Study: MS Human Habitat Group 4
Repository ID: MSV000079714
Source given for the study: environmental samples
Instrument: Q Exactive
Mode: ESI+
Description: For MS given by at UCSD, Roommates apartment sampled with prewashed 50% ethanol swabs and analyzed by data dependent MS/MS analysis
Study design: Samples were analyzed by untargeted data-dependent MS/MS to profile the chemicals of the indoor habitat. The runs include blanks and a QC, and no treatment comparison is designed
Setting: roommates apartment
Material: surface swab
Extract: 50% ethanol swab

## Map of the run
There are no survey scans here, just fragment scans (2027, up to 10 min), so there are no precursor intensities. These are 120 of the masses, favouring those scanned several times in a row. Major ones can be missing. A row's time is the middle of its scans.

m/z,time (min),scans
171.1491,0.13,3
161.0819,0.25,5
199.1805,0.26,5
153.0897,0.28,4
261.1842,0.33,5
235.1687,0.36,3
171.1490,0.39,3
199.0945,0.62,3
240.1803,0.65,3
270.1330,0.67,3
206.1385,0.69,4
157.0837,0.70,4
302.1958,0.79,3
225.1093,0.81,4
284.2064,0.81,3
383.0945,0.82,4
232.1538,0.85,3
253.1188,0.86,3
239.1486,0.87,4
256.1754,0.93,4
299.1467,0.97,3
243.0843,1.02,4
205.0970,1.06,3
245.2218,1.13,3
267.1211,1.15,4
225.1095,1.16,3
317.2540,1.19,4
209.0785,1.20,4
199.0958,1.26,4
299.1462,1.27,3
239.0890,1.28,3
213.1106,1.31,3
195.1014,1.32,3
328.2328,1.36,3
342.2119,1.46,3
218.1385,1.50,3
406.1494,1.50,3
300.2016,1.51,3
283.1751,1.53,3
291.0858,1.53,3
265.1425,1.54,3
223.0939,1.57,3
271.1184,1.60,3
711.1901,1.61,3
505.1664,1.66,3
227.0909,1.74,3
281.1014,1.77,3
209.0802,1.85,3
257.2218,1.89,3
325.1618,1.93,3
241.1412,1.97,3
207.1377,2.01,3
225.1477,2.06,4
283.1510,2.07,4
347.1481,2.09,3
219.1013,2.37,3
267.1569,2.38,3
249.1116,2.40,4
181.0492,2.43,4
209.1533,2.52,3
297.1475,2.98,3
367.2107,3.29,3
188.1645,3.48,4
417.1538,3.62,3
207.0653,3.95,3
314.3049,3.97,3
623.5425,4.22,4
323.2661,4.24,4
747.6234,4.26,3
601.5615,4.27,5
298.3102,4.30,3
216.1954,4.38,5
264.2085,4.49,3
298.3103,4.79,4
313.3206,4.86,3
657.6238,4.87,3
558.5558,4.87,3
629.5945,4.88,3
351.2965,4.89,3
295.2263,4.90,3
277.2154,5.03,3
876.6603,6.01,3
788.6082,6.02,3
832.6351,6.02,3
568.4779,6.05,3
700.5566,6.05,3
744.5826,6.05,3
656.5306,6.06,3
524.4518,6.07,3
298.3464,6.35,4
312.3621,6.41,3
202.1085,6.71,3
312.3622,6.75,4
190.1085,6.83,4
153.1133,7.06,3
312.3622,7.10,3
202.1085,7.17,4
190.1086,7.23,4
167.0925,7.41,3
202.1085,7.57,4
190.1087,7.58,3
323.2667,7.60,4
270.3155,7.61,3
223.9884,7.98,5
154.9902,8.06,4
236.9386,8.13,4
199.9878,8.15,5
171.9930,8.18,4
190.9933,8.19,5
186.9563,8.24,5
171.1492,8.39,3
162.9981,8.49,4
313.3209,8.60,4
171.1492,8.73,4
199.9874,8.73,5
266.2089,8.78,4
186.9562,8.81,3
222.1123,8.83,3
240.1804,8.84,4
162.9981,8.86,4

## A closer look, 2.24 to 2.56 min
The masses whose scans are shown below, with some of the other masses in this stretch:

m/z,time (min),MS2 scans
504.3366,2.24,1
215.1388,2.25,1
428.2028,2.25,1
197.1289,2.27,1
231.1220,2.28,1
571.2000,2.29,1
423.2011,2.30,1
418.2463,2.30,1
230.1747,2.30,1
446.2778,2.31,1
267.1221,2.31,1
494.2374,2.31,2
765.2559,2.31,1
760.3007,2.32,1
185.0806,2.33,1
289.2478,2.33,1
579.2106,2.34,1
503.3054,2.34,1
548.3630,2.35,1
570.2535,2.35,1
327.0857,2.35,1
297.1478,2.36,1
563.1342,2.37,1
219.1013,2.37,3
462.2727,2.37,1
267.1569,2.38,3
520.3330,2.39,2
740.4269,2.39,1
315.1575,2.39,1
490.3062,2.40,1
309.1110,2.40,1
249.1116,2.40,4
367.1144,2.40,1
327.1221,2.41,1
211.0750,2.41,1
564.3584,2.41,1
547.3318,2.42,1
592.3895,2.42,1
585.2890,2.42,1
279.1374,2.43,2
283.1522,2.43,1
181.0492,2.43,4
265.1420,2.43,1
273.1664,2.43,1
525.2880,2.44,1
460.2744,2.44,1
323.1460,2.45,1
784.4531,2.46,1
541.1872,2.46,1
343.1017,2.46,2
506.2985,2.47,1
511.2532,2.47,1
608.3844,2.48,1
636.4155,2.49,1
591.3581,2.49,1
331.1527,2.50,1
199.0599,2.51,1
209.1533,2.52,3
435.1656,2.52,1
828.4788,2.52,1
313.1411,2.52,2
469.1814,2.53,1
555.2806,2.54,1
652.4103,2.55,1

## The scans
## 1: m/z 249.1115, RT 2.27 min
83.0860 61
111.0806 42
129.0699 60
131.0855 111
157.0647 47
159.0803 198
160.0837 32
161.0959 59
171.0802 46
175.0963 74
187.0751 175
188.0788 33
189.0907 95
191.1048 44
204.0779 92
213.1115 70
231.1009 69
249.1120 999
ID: The ion is C14H17O4+. Confidence 1.00.

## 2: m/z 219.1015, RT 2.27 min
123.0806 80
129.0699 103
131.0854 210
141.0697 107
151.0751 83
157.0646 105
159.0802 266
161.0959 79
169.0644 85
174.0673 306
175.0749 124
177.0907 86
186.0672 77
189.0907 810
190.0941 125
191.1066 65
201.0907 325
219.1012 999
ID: The ion is C13H15O3+. Confidence 1.00.

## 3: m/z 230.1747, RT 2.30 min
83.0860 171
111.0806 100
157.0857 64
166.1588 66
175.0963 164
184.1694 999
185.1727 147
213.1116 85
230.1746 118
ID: Likely formula C12H23NO3 ([M+H]+, ion C12H24NO3+). Confidence 0.98. Likely class: Carboxylic acids and derivatives.

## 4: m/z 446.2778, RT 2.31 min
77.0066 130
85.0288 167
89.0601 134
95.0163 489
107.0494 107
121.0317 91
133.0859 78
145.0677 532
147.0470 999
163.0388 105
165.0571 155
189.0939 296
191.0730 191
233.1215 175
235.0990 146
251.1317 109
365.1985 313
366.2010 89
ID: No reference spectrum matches. No confident formula. Low-mass fragments fit 133.0859 C6H13O3+, 107.0494 C7H7O+, 89.0601 C4H9O2+, 85.0288 C4H5O2+.

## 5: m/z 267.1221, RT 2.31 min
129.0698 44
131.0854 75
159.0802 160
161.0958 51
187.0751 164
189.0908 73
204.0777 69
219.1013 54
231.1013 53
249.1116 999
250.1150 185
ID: Likely formula C14H18O5 ([M+H]+, ion C14H19O5+). Confidence 0.95.

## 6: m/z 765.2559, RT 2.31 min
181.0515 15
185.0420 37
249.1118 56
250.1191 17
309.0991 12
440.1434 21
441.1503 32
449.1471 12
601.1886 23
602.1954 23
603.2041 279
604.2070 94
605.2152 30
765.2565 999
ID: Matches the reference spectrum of Eleutheroside E. Formula C34H46O18, ion [M+Na]+, structure COc1cc(C2OCC3C(c4cc(OC)c(OC5OC(CO)C(O)C(O)C5O)c(OC)c4)OCC23)cc(OC)c1OC1OC(CO)C(O)C(O)C1O. A positional isomer or stereoisomer could give the same spectrum.

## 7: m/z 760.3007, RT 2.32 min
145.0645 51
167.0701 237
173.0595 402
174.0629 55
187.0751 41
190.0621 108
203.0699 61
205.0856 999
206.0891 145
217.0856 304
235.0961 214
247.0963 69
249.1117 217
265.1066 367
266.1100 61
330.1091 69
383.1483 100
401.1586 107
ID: Appears at about the same time as scan 6, and the two masses fit one molecule, C34H46O18, as [M+Na]+ there and [M+NH4]+ here. Putatively Eleutheroside E (C34H46O18, [M+NH4]+): COc1cc(C2OCC3C(c4cc(OC)c(OC5OC(CO)C(O)C(O)C5O)c(OC)c4)OCC23)cc(OC)c1OC1OC(CO)C(O)C(O)C1O Isomers are not excluded.

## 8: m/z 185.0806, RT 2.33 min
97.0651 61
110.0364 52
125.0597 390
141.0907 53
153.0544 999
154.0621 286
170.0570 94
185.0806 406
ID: 3,4,5-Trimethoxyphenol, C9H12O4, [M+H]+, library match (level 2). SMILES COc1cc(O)cc(OC)c1OC

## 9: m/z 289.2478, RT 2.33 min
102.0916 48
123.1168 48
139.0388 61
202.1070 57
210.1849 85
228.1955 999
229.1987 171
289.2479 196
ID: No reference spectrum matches. Tentative formulas, best first: C15H33N2O3+ 0.25.

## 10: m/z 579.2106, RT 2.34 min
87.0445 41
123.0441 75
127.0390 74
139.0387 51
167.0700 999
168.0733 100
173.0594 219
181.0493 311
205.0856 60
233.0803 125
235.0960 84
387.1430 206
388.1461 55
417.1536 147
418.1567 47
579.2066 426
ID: C32H33F2N2O4S+ fits the precursor's mass; [M+H]+ of C32H32F2N2O4S. Structure not assigned.

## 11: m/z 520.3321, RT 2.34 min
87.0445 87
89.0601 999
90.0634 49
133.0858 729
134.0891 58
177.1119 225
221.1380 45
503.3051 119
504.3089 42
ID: [M+NH4]+ of undecaethylene glycol (C22H46O12); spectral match. OCCOCCOCCOCCOCCOCCOCCOCCOCCOCCOCCO

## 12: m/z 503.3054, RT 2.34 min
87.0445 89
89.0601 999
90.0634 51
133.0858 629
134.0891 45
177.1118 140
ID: Comes out with scan 11, and together they fit one molecule, C22H46O12, as [M+NH4]+ there and [M+H]+ here. [M+H]+, C22H46O12, O(CCO)CCOCCOCCOCCOCCOCCOCCOCCOCCOCCO, undecaethylene glycol [level 2]

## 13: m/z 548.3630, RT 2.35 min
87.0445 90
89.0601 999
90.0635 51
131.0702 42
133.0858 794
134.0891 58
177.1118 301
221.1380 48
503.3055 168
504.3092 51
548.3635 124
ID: Likely formula C24H50O12 ([M+NH4]+, ion C24H54NO12+). Confidence 0.93. Likely class: Organooxygen compounds.
Candidates for C24H50O12 [M+NH4]+, with the chance of each: 13% CCOCCOCCOCCOCCOCCOCCOCCOCCOCCOCCOCCO (in silico); 87% not listed

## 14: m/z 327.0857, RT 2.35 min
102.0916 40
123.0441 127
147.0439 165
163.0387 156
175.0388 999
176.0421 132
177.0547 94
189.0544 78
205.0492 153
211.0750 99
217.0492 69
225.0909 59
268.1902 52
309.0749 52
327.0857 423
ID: The ion is C18H15O6+. Confidence 1.00.

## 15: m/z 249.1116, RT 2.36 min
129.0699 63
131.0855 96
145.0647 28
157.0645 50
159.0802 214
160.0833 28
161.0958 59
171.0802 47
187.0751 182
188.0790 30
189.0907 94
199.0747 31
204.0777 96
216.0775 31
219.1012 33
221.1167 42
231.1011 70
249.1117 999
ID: The ion is C14H17O4+. May be an in-source fragment. Confidence 1.00.

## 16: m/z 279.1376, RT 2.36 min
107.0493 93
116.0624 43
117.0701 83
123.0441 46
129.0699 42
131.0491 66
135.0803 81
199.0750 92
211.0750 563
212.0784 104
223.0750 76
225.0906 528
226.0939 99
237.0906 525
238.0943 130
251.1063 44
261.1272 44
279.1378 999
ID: The ion is C19H19O2+. Confidence 0.99.

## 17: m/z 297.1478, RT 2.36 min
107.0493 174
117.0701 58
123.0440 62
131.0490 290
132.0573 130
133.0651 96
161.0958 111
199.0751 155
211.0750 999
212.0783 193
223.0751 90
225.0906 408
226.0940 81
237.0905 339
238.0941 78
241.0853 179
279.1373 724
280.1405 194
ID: The ion is C19H21O3+. Confidence 1.00.

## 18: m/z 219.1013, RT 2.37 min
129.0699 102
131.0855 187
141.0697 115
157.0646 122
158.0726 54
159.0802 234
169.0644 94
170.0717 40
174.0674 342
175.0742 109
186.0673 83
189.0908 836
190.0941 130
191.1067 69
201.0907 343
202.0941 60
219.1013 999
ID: The ion is C13H15O3+. May be an in-source fragment. Confidence 1.00.

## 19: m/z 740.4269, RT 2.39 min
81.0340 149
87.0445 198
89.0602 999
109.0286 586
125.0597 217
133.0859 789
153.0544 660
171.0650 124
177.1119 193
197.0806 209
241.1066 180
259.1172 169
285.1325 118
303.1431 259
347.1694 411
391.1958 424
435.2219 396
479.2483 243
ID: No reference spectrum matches. No confident formula. Low-mass fragments fit 153.0544 C8H9O3+, 133.0859 C6H13O3+, 125.0597 C7H9O2+, 109.0286 C6H5O2+, 89.0602 C4H9O2+.

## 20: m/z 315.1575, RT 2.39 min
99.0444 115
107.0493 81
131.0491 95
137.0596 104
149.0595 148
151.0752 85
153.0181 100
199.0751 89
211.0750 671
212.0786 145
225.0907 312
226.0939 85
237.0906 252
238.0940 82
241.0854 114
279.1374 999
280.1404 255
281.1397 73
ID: [M+H]+ of C19H22O4; a weak lead is Oc1ccc2cc1Oc1ccc(cc1)CCC(O)CC(O)CC2 or something close to it. Confidence 0.51.
Candidates for C19H22O4 [M+H]+, with the chance of each: 32% Oc1ccc2cc1Oc1ccc(cc1)CCC(O)CC(O)CC2; 4% Oc1ccc2cc1Oc1ccc(cc1)CCCCC(O)C(O)C2 (in silico); 4% Oc1ccc2cc1Oc1ccc(cc1)C(O)CCCC(O)CC2; 3% Oc1ccc2cc1Oc1ccc(cc1)C(O)CC(O)CCCC2; 57% not listed

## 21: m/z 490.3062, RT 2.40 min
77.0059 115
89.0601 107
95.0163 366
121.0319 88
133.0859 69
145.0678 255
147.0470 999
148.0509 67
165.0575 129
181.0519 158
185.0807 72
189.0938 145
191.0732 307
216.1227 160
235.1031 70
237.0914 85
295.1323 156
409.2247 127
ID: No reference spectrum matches. No confident formula. Low-mass fragments fit 133.0859 C6H13O3+, 89.0601 C4H9O2+.

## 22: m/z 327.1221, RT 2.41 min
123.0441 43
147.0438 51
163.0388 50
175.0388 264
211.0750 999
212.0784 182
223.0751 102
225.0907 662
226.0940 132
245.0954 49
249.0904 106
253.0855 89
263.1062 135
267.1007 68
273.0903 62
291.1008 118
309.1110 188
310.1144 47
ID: The ion is C19H19O5+. Confidence 0.99.

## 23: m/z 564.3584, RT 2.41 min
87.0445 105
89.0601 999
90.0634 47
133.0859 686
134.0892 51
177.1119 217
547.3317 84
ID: Putatively dodecaethylene glycol (C24H50O13, [M+NH4]+): OCCOCCOCCOCCOCCOCCOCCOCCOCCOCCOCCOCCO A positional isomer or stereoisomer could give the same spectrum.

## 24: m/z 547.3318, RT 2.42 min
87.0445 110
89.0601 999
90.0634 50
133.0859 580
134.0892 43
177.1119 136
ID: Elutes with scan 23, and together they fit one molecule, C24H50O13, as [M+NH4]+ there and [M+H]+ here. [M+H]+ of C24H50O13, probably dodecaethylene glycol, OCCOCCOCCOCCOCCOCCOCCOCCOCCOCCOCCOCCO. Confidence 0.84.
Candidates for C24H50O13 [M+H]+, with the chance of each: 84% dodecaethylene glycol, OCCOCCOCCOCCOCCOCCOCCOCCOCCOCCOCCOCCO; 16% not listed

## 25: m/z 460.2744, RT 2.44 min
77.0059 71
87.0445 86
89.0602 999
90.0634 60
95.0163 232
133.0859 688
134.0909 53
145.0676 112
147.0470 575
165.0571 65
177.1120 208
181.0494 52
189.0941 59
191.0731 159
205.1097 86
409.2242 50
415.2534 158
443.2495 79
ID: Likely formula C19H38O11 ([M+NH4]+, ion C19H42NO11+). Confidence 0.97.
Candidates for C19H38O11 [M+NH4]+, with the chance of each: 15% O=C(O)CCOCCOCCOCCOCCOCCOCCOCCOCCO; 5% COC(=O)COCCOCCOCCOCCOCCOCCOCCOCCO; 80% not listed

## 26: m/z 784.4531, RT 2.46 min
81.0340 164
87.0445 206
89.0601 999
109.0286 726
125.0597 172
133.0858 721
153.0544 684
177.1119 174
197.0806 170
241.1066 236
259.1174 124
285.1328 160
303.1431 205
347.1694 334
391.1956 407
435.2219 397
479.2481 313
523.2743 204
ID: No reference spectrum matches. No confident formula. Low-mass fragments fit 153.0544 C8H9O3+, 133.0858 C6H13O3+, 109.0286 C6H5O2+, 89.0601 C4H9O2+, 87.0445 C4H7O2+.

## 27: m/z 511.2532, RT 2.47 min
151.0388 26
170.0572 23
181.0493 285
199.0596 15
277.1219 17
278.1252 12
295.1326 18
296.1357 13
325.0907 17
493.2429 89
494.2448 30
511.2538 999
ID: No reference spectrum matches. Tentative formulas, best first: C27H35N4O6+ 0.12. Neutral losses: H2O to 493.2429.

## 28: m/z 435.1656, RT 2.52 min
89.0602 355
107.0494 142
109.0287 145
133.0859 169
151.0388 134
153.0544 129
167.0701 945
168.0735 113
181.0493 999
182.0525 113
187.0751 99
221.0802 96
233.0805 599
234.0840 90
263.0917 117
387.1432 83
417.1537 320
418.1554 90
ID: Likely formula C22H26O9 ([M+H]+, ion C22H27O9+). Confidence 0.95.
Candidates for C22H26O9 [M+H]+, with the chance of each: 45% Ciwujiatone, COc1cc(C(=O)C2COC(c3cc(OC)c(O)c(OC)c3)C2CO)cc(OC)c1O; 3% COc1cc(C2OCC3C2COC3(O)c2cc(OC)c(O)c(OC)c2)cc(OC)c1O (in silico); 52% not listed

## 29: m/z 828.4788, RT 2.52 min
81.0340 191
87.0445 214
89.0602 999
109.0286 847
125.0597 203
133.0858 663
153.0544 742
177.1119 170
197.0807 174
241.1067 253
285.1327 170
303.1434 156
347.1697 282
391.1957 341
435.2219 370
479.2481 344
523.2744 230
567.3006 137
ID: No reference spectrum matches. No confident formula. Low-mass fragments fit 153.0544 C8H9O3+, 133.0858 C6H13O3+, 109.0286 C6H5O2+, 89.0602 C4H9O2+, 87.0445 C4H7O2+.

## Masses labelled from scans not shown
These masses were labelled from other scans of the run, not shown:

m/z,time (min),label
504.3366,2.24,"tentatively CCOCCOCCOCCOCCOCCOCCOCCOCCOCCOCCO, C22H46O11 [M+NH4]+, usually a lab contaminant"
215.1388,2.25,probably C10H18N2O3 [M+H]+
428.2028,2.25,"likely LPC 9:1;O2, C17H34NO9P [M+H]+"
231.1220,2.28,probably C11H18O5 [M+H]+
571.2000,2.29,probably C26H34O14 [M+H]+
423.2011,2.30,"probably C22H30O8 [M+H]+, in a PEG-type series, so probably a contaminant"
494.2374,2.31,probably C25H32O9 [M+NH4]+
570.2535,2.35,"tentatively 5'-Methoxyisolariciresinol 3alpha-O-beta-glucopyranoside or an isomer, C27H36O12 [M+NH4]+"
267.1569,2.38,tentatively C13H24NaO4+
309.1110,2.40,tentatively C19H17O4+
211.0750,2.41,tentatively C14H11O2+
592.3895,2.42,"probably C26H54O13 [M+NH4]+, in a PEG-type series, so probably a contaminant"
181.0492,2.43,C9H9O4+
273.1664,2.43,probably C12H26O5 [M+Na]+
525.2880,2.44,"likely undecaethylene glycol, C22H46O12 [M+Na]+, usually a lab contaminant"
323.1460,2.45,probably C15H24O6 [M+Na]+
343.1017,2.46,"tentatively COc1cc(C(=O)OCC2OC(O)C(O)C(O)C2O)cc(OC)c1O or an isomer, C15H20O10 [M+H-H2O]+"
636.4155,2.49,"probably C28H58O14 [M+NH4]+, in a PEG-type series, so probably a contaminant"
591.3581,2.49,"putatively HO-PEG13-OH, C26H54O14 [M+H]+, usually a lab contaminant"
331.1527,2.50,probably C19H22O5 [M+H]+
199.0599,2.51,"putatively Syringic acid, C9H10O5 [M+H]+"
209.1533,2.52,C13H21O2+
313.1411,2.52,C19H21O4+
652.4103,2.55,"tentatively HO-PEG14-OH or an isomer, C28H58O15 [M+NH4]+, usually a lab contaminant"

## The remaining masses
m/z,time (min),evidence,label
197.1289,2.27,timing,probably [M+H-H2O]+ of the molecule that gives 215.1388 (C10H18N2O3)
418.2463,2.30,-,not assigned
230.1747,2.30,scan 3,probably C12H23NO3 [M+H]+
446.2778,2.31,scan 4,not assigned
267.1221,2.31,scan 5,probably C14H18O5 [M+H]+
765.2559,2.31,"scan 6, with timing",probably [M+Na]+ of the molecule that gives 760.3007 (putatively Eleutheroside E or an isomer)
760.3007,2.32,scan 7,"putatively Eleutheroside E or an isomer, C34H46O18 [M+NH4]+"
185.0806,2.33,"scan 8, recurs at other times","putatively 3,4,5-Trimethoxyphenol, C9H12O4 [M+H]+ (perhaps background, or a peak's tail)"
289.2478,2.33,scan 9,not assigned
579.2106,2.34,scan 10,probably C32H32F2N2O4S [M+H]+
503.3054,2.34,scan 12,"putatively undecaethylene glycol, C22H46O12 [M+H]+, usually a lab contaminant"
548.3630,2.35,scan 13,"probably C24H50O12 [M+NH4]+, in a PEG-type series, so probably a contaminant"
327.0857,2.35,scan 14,C18H15O6+
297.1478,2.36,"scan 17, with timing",probably [M+H-H2O]+ of the molecule that gives 315.1575 (tentatively Oc1ccc2cc1Oc1ccc(cc1)CCC(O)CC(O)CC2 or an isomer)
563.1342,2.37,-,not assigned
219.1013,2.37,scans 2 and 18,C13H15O3+
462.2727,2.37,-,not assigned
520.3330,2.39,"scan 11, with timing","probably [M+NH4]+ of the molecule that gives 503.3054 (putatively undecaethylene glycol), usually a lab contaminant"
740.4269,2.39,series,"probably a PEG-type polymer or detergent, in a series 44.026 Da apart in neutral mass"
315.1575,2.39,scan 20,"tentatively Oc1ccc2cc1Oc1ccc(cc1)CCC(O)CC(O)CC2 or an isomer, C19H22O4 [M+H]+"
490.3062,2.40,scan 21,not assigned
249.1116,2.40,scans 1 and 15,C14H17O4+
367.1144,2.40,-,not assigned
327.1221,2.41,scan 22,C19H19O5+
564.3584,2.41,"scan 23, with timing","probably [M+NH4]+ of the molecule that gives 547.3318 (likely dodecaethylene glycol), usually a lab contaminant"
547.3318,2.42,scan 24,"likely dodecaethylene glycol, C24H50O13 [M+H]+, usually a lab contaminant"
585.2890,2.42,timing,"probably [M+K]+ of the molecule that gives 547.3318 (likely dodecaethylene glycol), usually a lab contaminant"
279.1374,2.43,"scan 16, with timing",probably [M+H-2H2O]+ of the molecule that gives 315.1575 (tentatively Oc1ccc2cc1Oc1ccc(cc1)CCC(O)CC(O)CC2 or an isomer)
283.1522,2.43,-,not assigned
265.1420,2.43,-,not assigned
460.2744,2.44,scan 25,probably C19H38O11 [M+NH4]+
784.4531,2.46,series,"probably a PEG-type polymer or detergent, in a series 44.026 Da apart in neutral mass"
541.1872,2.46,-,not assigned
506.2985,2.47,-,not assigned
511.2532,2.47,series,"probably a PEG-type polymer or detergent, in a series 44.026 Da apart in neutral mass"
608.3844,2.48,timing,"probably [M+NH4]+ of the molecule that gives 591.3581 (putatively HO-PEG13-OH), usually a lab contaminant"
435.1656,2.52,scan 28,probably C22H26O9 [M+H]+
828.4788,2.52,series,"probably a PEG-type polymer or detergent, in a series 44.026 Da apart in neutral mass"
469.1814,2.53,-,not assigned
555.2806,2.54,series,"probably a PEG-type polymer or detergent, in a series 44.026 Da apart in neutral mass"

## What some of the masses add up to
- At 2.25 min, 2 masses probably come from one molecule, C10H18N2O3: 215.1388 [M+H]+ and 197.1289 [M+H-H2O]+.
- At 2.32 min, 2 masses probably come from one molecule, putatively Eleutheroside E or an isomer (C34H46O18): 760.3007 [M+NH4]+ and 765.2559 [M+Na]+.
- At 2.34 min, 2 masses probably come from one molecule, putatively undecaethylene glycol (C22H46O12), usually a lab contaminant: 503.3054 [M+H]+ and 520.3330 [M+NH4]+.
- At 2.39 min, 3 masses probably come from one molecule, tentatively Oc1ccc2cc1Oc1ccc(cc1)CCC(O)CC(O)CC2 or an isomer (C19H22O4): 315.1575 [M+H]+, 297.1478 [M+H-H2O]+ and 279.1374 [M+H-2H2O]+.
- At 2.42 min, 3 masses probably come from one molecule, likely dodecaethylene glycol (C24H50O13), usually a lab contaminant: 547.3318 [M+H]+, 564.3584 [M+NH4]+ and 585.2890 [M+K]+.
- At 2.49 min, 2 masses probably come from one molecule, putatively HO-PEG13-OH (C26H54O14), usually a lab contaminant: 591.3581 [M+H]+ and 608.3844 [M+NH4]+.